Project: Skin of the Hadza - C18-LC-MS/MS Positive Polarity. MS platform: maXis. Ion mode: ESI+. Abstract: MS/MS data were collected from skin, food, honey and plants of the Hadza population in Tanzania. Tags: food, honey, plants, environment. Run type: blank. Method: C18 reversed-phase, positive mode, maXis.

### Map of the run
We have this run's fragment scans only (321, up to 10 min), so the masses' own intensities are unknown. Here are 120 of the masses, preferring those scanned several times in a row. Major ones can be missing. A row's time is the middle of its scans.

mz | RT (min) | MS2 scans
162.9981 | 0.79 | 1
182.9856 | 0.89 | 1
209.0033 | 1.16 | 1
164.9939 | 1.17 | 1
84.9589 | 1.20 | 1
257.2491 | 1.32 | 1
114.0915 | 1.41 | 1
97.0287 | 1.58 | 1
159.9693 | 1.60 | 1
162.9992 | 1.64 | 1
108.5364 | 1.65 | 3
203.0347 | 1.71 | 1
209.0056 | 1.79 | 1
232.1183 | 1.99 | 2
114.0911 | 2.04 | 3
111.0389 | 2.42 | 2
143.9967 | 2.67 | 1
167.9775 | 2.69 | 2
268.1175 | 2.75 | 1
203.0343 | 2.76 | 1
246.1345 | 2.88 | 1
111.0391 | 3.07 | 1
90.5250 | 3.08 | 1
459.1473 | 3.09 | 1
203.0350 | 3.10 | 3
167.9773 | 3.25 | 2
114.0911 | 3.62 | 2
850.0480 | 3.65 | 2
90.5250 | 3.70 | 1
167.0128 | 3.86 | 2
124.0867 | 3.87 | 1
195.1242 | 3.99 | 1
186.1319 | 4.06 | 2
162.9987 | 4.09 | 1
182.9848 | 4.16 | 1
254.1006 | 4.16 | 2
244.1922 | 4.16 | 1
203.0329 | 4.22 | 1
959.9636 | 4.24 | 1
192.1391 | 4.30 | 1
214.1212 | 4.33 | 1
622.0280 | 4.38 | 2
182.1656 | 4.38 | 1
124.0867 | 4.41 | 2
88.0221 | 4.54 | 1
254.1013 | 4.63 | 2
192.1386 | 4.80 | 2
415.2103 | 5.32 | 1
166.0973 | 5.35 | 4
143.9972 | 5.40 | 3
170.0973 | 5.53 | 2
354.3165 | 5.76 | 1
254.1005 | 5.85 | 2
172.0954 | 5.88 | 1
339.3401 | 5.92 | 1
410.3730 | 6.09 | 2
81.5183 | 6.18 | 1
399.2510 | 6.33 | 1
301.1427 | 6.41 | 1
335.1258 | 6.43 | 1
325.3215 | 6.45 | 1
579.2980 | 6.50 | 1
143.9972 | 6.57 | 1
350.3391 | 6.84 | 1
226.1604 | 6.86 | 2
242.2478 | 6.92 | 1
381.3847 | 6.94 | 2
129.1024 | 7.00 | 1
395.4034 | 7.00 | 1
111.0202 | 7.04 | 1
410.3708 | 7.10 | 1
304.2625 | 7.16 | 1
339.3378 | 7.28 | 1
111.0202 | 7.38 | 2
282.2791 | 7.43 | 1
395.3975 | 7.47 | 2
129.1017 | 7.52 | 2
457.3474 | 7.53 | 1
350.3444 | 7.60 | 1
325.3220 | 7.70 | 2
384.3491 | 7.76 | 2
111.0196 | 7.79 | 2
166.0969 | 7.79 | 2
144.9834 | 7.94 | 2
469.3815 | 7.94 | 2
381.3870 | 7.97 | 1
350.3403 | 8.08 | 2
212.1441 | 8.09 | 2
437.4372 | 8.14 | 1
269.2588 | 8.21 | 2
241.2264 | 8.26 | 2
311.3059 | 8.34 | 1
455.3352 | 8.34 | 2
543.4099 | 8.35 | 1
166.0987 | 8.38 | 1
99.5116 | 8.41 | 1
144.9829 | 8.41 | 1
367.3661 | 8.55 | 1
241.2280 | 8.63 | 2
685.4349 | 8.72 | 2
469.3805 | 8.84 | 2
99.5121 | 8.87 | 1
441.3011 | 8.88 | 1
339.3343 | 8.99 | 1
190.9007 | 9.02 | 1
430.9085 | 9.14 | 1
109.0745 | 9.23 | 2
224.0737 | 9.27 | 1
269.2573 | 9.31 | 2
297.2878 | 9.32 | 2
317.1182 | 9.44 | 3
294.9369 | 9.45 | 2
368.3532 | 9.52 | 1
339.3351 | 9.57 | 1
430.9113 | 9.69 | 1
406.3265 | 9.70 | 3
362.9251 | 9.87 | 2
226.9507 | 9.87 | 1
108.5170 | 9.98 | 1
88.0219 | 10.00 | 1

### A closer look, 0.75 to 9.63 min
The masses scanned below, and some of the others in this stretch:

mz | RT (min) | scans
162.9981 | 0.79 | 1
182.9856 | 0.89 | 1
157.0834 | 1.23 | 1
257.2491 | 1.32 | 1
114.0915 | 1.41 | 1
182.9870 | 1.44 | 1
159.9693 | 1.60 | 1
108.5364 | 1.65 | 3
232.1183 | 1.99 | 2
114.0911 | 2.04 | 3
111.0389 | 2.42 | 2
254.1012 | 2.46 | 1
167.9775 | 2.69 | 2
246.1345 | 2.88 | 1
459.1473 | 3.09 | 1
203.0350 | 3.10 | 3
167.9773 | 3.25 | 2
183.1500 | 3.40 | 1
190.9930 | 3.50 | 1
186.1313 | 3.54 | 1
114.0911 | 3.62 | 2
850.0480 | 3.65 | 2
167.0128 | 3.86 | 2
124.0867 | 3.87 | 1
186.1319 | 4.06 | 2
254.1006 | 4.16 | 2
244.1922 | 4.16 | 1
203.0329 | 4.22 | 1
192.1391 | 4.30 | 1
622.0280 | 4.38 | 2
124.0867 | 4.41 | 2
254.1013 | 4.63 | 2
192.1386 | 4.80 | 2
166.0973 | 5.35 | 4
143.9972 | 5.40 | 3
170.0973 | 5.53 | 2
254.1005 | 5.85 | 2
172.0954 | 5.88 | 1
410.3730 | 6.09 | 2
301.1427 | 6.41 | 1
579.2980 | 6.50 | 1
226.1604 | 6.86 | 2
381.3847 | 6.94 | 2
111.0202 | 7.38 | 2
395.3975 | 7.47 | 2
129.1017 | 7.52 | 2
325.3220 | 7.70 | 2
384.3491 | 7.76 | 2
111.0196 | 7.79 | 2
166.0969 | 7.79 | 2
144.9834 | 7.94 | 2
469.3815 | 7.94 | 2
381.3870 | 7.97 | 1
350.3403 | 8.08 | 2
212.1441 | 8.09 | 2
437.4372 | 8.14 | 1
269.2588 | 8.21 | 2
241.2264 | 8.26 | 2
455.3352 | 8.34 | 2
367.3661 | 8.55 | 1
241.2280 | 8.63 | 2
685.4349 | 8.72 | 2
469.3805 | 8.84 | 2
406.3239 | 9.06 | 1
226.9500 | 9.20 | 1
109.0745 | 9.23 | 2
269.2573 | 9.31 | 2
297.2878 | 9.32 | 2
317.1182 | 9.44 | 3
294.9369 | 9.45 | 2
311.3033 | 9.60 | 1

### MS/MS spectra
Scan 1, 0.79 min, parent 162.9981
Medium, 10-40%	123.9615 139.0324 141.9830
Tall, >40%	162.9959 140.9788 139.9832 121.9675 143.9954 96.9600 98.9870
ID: Reads as inorganic or metal-containing ion. A better scan would help confirm this. Estimated probability 0.76.

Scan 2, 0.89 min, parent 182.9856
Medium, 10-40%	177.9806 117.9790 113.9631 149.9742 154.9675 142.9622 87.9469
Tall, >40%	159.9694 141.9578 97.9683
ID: Reads as inorganic or metal-containing ion. Estimated probability 0.80.

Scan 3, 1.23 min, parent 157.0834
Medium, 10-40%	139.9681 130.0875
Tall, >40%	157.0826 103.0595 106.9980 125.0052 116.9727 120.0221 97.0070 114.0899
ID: Ion formula probably C6H14NaO3+. Another ion of the same compound would help confirm this. Much of the strong signal is not assigned to this ion.

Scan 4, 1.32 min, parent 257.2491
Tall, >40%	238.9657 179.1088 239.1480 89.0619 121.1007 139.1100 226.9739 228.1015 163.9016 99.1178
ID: Low-mass fragments fit 99.1178 C7H15+.

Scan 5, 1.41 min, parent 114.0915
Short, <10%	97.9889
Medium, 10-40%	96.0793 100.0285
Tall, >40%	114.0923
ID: Composition C6H12NO+; not identified further. A better scan would help confirm this.

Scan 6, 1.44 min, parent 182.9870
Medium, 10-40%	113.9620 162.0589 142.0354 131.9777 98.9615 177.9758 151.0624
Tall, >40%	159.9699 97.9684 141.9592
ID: Reads as inorganic or metal-containing ion. A better scan would help confirm this. Estimated probability 0.69.

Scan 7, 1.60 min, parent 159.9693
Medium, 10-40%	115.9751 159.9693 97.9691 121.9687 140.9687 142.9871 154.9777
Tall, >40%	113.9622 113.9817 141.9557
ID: Ion formula probably C4H2NO4S+. A better scan would help confirm this.

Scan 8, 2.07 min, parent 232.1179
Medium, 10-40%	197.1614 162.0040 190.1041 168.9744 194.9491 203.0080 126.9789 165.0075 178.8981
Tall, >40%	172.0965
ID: Ion formula probably C10H18NO5+. A better scan would help confirm this. Much of the strong signal is not assigned to this ion.

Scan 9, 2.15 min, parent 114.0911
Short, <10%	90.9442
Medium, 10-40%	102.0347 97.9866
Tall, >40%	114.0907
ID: Ion formula probably C6H12NO+.

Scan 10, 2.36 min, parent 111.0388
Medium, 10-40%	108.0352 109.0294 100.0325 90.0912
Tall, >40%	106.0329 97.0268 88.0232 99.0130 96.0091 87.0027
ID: No annotation.

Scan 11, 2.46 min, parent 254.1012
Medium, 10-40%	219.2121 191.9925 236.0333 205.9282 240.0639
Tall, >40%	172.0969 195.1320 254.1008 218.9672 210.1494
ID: Composition C10H17NNaO5+; not identified further. A better scan would help confirm this. Much of the strong signal is not assigned to this ion.

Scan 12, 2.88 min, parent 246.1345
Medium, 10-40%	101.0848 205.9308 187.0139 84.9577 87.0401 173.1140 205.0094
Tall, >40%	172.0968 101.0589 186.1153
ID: Ion formula probably C11H20NO5+. Much of the strong signal is not assigned to this ion.

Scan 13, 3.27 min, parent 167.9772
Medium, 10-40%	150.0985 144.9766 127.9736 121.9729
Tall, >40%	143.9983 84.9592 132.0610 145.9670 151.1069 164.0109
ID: No annotation.

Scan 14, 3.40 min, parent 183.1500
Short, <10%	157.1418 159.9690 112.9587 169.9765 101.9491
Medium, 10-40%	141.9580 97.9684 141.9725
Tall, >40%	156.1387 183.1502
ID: Ion formula probably C10H19N2O+. Estimated probability 0.58.
Fragment ions:
  156.1387: C9H18NO+ (loss of HCN)
  183.1502: C10H19N2O+ (precursor)

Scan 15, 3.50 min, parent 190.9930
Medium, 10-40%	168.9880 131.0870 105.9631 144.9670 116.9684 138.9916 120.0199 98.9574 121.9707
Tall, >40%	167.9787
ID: Unknown.

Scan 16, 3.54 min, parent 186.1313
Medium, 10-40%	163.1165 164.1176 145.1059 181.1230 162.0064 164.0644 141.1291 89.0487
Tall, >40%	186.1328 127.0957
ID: Unassigned.

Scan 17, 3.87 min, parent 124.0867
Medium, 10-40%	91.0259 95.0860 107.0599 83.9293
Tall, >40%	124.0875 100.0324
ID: Ion formula probably C6H10N3+.

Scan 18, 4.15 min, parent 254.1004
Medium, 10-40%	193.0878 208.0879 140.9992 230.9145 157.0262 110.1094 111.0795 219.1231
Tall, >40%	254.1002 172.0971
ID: Ion formula probably C10H17NNaO5+. Another ion of the same compound would help confirm this. Much of the strong signal is not assigned to this ion.

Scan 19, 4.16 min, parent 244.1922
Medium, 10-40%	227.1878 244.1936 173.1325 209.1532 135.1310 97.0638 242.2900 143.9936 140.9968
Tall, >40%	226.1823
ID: Composition C13H26NO3+; not identified further. Much of the strong signal is not assigned to this ion.

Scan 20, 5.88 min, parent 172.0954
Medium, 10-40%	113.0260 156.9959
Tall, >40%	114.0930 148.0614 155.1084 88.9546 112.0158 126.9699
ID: Unassigned.

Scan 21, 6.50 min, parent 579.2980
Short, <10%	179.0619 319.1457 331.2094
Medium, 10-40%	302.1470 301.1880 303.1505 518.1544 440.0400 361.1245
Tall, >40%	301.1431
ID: [2M+Na]+ of C16H22O4; a weak lead is Butyl isobutyl phthalate, CCCCOC(=O)c1ccccc1C(=O)OCC(C)C or something close to it. Another ion of the same compound would help confirm this. Estimated probability 0.50.
Fragment ions:
  361.1245: C17H22NaO7+

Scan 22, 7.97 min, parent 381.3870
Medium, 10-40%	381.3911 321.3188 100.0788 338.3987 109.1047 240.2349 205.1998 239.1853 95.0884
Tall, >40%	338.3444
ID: Ranked ion formulas (unconfirmed): C24H49N2O+, score 0.21.

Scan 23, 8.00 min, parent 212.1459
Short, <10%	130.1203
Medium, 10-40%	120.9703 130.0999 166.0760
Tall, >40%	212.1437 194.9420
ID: Ion formula probably C15H18N+. A better scan would help confirm this.

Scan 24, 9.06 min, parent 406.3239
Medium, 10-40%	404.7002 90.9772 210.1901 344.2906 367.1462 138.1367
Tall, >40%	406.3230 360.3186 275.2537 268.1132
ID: Neutral losses: CH2O2 to 360.3186.

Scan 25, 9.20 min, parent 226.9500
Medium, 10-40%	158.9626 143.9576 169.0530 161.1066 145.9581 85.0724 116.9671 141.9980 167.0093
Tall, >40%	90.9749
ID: Reads as salt cluster ion. A better scan would help confirm this. Estimated probability 0.77.

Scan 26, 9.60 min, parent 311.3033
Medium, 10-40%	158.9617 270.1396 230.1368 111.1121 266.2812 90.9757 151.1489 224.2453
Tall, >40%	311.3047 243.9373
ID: Neutral losses: CH3NO to 266.2812.

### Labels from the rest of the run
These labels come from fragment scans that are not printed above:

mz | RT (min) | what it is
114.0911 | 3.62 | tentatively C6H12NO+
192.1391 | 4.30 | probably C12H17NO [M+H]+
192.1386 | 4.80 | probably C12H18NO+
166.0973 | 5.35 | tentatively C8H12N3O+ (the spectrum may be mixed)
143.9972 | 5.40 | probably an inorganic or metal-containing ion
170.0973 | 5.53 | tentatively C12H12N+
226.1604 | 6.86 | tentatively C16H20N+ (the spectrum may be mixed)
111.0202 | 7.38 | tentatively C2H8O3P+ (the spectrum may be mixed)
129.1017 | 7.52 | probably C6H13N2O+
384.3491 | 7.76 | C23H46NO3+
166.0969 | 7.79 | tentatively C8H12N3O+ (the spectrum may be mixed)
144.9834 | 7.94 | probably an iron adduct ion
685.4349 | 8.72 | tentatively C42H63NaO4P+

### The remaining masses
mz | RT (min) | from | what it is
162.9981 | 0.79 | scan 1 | probably an inorganic or metal-containing ion
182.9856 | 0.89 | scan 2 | probably an inorganic or metal-containing ion
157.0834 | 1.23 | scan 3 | tentatively C6H14NaO3+ (the spectrum may be mixed)
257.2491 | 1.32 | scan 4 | unlabelled
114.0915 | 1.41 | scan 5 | probably C6H12NO+
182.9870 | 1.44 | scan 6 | probably an inorganic or metal-containing ion
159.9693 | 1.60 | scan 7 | tentatively C4H2NO4S+
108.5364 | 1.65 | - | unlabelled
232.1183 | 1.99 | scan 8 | tentatively C10H18NO5+ (the spectrum may be mixed)
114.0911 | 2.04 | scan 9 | tentatively C6H12NO+
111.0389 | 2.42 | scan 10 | unlabelled
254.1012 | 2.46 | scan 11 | probably C10H17NNaO5+ (the spectrum may be mixed)
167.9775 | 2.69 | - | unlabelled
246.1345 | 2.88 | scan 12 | tentatively C11H20NO5+ (the spectrum may be mixed)
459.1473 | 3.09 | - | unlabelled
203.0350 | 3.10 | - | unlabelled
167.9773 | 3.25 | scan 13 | unlabelled
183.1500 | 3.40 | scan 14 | tentatively C10H19N2O+
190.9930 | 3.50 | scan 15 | unlabelled
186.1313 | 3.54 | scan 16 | unlabelled
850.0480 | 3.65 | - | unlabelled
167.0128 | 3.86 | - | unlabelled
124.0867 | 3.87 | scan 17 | tentatively C6H10N3+
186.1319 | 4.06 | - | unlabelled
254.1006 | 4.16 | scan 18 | tentatively C10H17NNaO5+ (the spectrum may be mixed)
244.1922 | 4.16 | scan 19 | probably C13H26NO3+ (the spectrum may be mixed)
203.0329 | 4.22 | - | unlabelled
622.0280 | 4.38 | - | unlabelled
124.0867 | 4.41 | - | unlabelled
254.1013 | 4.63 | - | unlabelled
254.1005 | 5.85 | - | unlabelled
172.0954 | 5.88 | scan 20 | unlabelled
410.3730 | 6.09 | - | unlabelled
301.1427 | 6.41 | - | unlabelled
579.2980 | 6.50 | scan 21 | tentatively Butyl isobutyl phthalate or an isomer, C16H22O4 [2M+Na]+, usually a lab contaminant
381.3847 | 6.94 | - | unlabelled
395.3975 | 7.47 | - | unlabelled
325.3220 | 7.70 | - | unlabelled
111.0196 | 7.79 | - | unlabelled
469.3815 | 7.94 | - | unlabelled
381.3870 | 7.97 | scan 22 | unlabelled
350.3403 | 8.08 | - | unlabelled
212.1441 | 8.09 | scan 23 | tentatively C15H18N+
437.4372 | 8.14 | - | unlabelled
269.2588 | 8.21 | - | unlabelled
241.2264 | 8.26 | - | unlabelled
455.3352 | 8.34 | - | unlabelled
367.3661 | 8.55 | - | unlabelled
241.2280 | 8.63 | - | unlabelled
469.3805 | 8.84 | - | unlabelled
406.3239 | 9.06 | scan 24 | unlabelled
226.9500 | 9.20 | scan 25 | probably a salt cluster ion
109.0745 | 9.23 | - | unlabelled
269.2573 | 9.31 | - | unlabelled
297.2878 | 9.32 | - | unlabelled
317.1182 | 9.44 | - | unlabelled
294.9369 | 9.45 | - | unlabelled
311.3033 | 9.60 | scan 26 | unlabelled